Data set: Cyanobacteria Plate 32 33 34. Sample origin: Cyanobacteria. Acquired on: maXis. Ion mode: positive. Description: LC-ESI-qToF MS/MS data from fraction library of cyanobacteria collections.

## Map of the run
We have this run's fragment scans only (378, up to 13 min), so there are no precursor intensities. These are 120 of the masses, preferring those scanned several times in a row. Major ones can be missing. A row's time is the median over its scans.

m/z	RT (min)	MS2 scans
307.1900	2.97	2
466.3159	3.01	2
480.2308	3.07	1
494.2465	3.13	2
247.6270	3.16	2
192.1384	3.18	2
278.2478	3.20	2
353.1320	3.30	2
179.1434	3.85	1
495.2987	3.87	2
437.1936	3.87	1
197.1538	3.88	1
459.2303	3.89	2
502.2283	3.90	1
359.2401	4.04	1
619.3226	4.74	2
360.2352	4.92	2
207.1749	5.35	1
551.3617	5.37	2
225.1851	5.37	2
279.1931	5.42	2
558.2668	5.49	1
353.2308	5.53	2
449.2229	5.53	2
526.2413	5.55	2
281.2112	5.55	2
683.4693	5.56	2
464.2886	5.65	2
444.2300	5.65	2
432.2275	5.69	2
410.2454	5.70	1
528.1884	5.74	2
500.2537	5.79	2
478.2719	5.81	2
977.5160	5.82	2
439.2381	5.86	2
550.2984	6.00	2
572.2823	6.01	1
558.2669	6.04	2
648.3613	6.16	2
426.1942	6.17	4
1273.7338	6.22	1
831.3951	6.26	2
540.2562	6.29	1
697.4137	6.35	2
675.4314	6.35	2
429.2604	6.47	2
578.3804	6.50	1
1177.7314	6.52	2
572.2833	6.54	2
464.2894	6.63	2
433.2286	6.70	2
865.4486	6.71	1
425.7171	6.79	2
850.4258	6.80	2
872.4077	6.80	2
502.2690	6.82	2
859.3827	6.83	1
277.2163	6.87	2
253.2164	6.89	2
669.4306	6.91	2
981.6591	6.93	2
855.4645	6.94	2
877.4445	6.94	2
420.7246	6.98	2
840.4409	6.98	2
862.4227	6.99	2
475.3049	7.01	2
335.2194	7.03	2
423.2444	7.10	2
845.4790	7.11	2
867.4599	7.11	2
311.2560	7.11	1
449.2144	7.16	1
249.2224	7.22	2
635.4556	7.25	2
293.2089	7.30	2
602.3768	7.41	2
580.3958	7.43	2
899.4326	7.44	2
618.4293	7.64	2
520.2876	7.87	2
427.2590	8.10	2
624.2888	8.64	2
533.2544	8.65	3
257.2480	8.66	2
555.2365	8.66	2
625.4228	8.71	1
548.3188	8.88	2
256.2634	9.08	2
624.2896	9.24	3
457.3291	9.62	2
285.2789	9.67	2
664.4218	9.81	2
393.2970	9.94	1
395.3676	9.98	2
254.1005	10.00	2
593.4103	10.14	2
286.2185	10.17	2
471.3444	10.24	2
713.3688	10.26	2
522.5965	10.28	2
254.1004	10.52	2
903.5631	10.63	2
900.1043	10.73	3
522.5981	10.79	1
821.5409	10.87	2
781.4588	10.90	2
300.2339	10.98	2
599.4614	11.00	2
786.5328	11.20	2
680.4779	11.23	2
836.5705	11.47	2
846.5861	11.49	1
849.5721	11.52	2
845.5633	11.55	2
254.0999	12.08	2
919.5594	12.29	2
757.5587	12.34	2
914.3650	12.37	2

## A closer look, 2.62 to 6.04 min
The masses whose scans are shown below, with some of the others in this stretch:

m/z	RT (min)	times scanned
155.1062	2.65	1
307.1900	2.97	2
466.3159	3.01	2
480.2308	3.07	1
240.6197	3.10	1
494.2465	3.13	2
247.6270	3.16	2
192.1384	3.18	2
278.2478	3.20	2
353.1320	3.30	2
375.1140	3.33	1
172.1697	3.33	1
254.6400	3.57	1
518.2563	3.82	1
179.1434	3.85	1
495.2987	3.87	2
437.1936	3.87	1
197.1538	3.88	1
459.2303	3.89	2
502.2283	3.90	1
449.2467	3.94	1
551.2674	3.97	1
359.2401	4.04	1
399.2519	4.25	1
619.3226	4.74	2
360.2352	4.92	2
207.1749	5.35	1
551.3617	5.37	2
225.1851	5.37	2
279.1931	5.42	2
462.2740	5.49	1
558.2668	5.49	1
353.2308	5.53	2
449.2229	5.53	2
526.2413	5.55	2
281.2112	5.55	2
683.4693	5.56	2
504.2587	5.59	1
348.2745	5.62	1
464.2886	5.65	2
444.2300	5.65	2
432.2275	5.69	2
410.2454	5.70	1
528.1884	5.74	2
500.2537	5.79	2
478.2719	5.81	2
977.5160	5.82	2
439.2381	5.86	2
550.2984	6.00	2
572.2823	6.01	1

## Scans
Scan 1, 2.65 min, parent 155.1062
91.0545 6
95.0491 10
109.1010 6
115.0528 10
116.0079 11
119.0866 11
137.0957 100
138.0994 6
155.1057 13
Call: Ion C9H15O2+, likely [M+H]+ of C9H14O2; structure open. (p = 0.93).
Peaks:
  91.0545 = C7H7+
  95.0491 = C6H7O+ (loss of C3H8O)
  109.1010 = C8H13+ (loss of CH2O2)
  137.0957 = C9H13O+ (loss of H2O)
  155.1057 = C9H15O2+ (precursor)

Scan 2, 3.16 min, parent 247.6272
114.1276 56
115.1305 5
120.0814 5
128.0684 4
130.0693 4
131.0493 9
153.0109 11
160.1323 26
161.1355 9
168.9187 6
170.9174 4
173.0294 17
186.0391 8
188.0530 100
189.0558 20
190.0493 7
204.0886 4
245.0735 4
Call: Not annotated.

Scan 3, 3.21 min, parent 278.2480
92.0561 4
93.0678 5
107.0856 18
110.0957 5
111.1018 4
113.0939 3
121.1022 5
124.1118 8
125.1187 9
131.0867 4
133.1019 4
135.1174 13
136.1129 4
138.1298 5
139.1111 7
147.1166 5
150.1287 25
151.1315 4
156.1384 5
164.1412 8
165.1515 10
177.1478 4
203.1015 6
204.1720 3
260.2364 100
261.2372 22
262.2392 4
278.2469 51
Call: Ion C18H32NO+, likely [M+H]+ of C18H31NO; structure open. (p = 0.95).
Peaks:
  107.0856 = C8H11+
  110.0957 = C7H12N+
  121.1022 = C9H13+
  124.1118 = C8H14N+
  133.1019 = C10H13+
  135.1174 = C10H15+
  139.1111 = C9H15O+
  147.1166 = C11H15+
  150.1287 = C10H16N+
  156.1384 = C9H18NO+
  260.2364 = C18H30N+ (loss of H2O)
  278.2469 = C18H32NO+ (precursor)
Structure candidates for C18H31NO [M+H]+, most likely first:
  39% Lepadin B, CCCCC=CC=CC1CCCC2NC(C)C(O)CC12
  61% not listed

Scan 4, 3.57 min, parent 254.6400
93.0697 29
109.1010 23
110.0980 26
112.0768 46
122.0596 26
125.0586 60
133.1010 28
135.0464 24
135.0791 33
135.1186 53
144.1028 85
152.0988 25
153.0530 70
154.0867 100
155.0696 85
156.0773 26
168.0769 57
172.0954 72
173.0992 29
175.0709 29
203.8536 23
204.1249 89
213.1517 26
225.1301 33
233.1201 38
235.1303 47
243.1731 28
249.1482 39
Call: Not annotated.

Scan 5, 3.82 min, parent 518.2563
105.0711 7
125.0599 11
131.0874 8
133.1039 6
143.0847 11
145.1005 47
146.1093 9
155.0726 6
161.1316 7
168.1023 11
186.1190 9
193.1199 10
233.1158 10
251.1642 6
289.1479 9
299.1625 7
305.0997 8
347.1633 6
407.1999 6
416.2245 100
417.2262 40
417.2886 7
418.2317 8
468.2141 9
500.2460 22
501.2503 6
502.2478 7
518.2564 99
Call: Precursor loses H2O to 500.2460. Fragments with one fitting formula: 145.1005 C11H13+.

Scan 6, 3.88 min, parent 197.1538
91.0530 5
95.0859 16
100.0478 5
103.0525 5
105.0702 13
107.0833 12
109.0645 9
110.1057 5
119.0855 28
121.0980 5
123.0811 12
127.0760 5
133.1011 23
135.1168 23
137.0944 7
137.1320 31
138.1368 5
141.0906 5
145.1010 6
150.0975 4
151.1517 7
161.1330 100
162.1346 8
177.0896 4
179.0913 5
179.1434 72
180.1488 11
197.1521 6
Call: The ion is C12H21O2+. (p = 1.00).
Peaks:
  95.0859 = C7H11+
  105.0702 = C8H9+
  109.0645 = C7H9O+ (loss of C5H12O)
  119.0855 = C9H11+
  123.0811 = C8H11O+ (loss of C4H10O)
  127.0760 = C7H11O2+ (loss of C5H10)
  133.1011 = C10H13+
  135.1168 = C10H15+ (loss of C2H6O2)
  137.1320 = C10H17+ (loss of C2H4O2)
  141.0906 = C8H13O2+ (loss of C4H8)
  145.1010 = C11H13+
  161.1330 = C12H17+ (loss of 2 H2O)
  179.1434 = C12H19O+ (loss of H2O)
  197.1521 = C12H21O2+ (precursor)

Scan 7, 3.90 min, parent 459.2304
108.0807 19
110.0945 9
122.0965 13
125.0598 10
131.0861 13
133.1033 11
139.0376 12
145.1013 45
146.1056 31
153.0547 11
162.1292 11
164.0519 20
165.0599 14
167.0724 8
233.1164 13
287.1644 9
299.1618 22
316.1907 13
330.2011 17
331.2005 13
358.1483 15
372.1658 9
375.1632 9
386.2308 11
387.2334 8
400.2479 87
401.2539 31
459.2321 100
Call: Fragments with one fitting formula: 145.1013 C11H13+, 131.0861 C10H11+, 122.0965 C8H12N+, 108.0807 C7H10N+.

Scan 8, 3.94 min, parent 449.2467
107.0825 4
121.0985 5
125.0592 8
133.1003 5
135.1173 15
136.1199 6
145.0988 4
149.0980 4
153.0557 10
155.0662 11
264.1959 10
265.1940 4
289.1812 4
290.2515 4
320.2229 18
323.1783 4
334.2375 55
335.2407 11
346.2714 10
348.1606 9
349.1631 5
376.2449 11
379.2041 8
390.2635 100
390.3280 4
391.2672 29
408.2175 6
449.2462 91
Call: Fragments with one fitting formula: 135.1173 C10H15+. Tentative formulas, best first: C24H37N2O4S+, score 0.09.

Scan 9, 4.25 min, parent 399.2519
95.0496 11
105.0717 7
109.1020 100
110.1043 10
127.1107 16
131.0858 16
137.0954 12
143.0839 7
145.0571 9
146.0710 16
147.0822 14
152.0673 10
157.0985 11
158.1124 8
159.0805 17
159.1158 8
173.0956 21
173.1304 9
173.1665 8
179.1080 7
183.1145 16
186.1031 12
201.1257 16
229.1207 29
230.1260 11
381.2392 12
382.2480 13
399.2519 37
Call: Ion C25H35O4+, likely [M+H]+ of C25H34O4; structure open. (p = 0.91).
Peaks:
  95.0496 = C6H7O+
  109.1020 = C8H13+
  127.1107 = C8H15O+
  131.0858 = C10H11+
  137.0954 = C9H13O+
  159.0805 = C11H11O+
  159.1158 = C12H15+
  173.0956 = C12H13O+
  186.1031 = C13H14O+•
  229.1207 = C15H17O2+
  382.2480 = C25H34O3+•
  399.2519 = C25H35O4+ (precursor)

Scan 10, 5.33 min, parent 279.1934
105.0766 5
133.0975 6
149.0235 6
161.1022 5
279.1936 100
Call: Tentative composition C15H28NaO3+. A better scan would help confirm this.

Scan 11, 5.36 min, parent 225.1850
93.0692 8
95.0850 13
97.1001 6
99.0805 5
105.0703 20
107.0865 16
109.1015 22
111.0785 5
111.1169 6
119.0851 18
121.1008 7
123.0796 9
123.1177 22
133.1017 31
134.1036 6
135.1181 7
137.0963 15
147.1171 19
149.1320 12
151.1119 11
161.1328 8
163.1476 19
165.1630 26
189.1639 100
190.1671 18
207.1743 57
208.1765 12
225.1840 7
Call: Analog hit: 3-hydroxylauric acid | CCCCCCCCCC(O)CC(=O)O | [M+H-H2O]+ | delta +26.0157 | +C2H2. That gives C14H25O2+. Most simply C2H2 more (two carbons and a double bond), position undetermined. Treat the relationship as a lead only.
Peaks:
  93.0692 = C7H9+
  95.0850 = C7H11+
  97.1001 = C7H13+
  99.0805 = C6H11O+
  105.0703 = C8H9+
  107.0865 = C8H11+
  109.1015 = C8H13+
  111.1169 = C8H15+
  119.0851 = C9H11+
  121.1008 = C9H13+
  123.0796 = C8H11O+
  123.1177 = C9H15+
  137.0963 = C9H13O+ (loss of C5H12O)
  147.1171 = C11H15+
  149.1320 = C11H17+ (loss of C3H8O2)
  151.1119 = C10H15O+ (loss of C4H10O)
  161.1328 = C12H17+
  163.1476 = C12H19+ (loss of C2H6O2)
  165.1630 = C12H21+ (loss of C2H4O2)
  189.1639 = C14H21+ (loss of 2 H2O)
  207.1743 = C14H23O+ (loss of H2O)
  225.1840 = C14H25O2+ (precursor)

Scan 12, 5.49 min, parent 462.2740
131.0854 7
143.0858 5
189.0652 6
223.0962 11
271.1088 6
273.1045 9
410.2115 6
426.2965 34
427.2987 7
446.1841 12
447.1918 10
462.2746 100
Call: Precursor loses HCl to 426.2965. Fragments with one fitting formula: 143.0858 C11H11+, 131.0854 C10H11+.

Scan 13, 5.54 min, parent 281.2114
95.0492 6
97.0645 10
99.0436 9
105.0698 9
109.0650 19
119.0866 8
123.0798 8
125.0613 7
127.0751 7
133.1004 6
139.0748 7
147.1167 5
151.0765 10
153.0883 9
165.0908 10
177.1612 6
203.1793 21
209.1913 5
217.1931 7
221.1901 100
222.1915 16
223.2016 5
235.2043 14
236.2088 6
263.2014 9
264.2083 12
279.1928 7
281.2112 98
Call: The ion is C17H29O3+. (p = 0.99).
Peaks:
  95.0492 = C6H7O+
  97.0645 = C6H9O+
  99.0436 = C5H7O2+
  105.0698 = C8H9+
  109.0650 = C7H9O+
  119.0866 = C9H11+
  123.0798 = C8H11O+
  127.0751 = C7H11O2+
  133.1004 = C10H13+
  139.0748 = C8H11O2+
  147.1167 = C11H15+
  165.0908 = C10H13O2+
  203.1793 = C15H23+ (loss of C2H6O3)
  209.1913 = C14H25O+ (loss of C3H4O2)
  221.1901 = C15H25O+ (loss of C2H4O2)
  235.2043 = C16H27O+ (loss of CH2O2)
  263.2014 = C17H27O2+ (loss of H2O)
  264.2083 = C17H28O2+•
  281.2112 = C17H29O3+ (precursor)

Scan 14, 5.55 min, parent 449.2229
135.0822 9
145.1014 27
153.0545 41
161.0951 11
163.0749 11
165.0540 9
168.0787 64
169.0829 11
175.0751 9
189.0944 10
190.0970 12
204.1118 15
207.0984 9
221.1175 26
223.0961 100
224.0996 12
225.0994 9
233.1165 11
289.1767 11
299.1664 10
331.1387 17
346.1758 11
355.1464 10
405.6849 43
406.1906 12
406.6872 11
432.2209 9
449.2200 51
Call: Fragments with one fitting formula: 145.1014 C11H13+.

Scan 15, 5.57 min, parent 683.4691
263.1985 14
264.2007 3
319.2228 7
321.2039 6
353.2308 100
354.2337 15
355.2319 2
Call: Tentative composition C36H68NaO10+. (p = 0.89).
Peaks:
  263.1985 = C15H28NaO2+
  319.2228 = C18H32NaO3+

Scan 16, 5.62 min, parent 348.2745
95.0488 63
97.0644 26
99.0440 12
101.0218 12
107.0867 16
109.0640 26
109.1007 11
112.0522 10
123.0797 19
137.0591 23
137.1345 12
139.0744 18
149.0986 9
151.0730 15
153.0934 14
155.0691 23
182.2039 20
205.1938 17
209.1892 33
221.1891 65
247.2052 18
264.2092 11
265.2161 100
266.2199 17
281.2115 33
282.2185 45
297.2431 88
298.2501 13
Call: Tentative formulas, best first: C18H38NO5+, score 0.65. The first would be C18H34O5 as [M+NH4]+. If C18H38NO5+: fragment formulas: 281.2115 C17H29O3+, 265.2161 C17H29O2+, 247.2052 C17H27O+, 221.1891 C15H25O+, 205.1938 C15H25+, 155.0691 C8H11O3+, 139.0744 C8H11O2+, 137.0591 C8H9O2+, 123.0797 C8H11O+, 109.1007 C8H13+, 109.0640 C7H9O+, 99.0440 C5H7O2+, 97.0644 C6H9O+, 95.0488 C6H7O+.

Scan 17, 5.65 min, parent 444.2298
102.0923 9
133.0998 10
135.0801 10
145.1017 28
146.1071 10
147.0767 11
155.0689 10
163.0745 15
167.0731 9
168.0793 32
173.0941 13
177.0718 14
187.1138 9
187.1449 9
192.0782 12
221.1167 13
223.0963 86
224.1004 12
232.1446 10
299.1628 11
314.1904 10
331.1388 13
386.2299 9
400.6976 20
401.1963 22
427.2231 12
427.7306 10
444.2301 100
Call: Fragments with one fitting formula: 145.1017 C11H13+, 102.0923 C5H12NO+.

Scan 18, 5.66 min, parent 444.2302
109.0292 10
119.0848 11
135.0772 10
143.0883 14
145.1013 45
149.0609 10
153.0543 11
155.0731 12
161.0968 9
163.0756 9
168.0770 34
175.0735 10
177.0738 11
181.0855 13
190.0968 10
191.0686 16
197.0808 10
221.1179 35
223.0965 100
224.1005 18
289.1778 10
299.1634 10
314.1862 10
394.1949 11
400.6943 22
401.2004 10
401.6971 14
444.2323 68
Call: Fragments with one fitting formula: 145.1013 C11H13+, 119.0848 C9H11+, 109.0292 C6H5O2+.

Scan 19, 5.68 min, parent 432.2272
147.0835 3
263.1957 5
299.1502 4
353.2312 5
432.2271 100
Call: Ion C23H36ClNNaO3+, likely [M+Na]+ of C23H36ClNO3; structure open. Another ion of the same compound would help confirm this. (p = 0.75).
Peaks:
  299.1502 = C16H22NNaO3+•
  353.2312 = C21H32NNaO2+•
  432.2271 = C23H36ClNNaO3+ (precursor)

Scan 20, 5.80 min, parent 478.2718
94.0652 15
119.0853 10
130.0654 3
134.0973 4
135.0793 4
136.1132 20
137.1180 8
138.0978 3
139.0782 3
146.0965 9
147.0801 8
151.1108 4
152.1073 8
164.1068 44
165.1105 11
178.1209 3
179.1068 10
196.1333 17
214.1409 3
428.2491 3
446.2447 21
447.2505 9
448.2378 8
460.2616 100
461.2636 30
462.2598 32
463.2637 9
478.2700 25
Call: Precursor loses H2O to 460.2616, CH4O to 446.2447. Fragments with one fitting formula: 152.1073 C9H14NO+, 146.0965 C10H12N+, 119.0853 C9H11+, 94.0652 C6H8N+.

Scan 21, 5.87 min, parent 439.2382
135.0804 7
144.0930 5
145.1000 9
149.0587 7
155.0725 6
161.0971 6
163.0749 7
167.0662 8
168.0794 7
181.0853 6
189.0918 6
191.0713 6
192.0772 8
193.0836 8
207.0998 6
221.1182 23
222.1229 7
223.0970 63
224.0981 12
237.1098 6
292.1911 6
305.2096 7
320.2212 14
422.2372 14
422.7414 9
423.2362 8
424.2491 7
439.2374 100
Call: Not annotated.

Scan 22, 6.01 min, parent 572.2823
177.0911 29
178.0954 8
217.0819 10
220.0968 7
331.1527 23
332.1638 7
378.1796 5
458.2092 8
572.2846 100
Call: Tentative formulas, best first: C29H43NNaO9+, score 0.14.

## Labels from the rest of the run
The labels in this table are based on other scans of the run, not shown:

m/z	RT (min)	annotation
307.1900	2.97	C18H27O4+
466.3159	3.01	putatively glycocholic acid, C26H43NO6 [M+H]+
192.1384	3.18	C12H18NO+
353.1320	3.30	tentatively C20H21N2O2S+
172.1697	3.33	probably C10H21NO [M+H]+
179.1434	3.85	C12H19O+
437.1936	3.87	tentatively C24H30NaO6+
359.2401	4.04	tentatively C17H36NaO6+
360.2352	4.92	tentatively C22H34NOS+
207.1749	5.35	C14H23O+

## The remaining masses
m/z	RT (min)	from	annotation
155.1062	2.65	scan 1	probably C9H14O2 [M+H]+
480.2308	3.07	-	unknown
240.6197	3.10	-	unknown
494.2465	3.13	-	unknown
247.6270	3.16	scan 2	unknown
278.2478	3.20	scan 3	probably C18H31NO [M+H]+
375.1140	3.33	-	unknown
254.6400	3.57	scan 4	unknown
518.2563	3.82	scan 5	unknown
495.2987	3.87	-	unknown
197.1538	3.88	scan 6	C12H21O2+
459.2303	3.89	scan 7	unknown
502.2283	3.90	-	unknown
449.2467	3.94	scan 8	unknown
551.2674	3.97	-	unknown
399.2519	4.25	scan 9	probably C25H34O4 [M+H]+
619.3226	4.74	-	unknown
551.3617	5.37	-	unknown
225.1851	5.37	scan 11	C14H25O2+
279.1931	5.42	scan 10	tentatively C15H28NaO3+
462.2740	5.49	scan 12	unknown
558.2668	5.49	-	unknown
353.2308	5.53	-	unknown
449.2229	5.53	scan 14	unknown
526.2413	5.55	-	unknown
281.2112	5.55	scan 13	C17H29O3+
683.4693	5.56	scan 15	tentatively C36H68NaO10+
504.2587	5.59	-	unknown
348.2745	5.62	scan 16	unknown
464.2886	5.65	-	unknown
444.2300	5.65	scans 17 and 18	unknown
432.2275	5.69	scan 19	probably C23H36ClNO3 [M+Na]+
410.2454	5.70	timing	probably [M+H]+ of the molecule that gives 432.2275 (C23H36ClNO3)
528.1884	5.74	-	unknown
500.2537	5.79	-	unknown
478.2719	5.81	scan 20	unknown
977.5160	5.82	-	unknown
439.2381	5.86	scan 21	unknown
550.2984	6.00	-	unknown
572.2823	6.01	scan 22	unknown

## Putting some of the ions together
- At 5.69 min, 2 masses probably come from one molecule, C23H36ClNO3: 432.2275 [M+Na]+ and 410.2454 [M+H]+.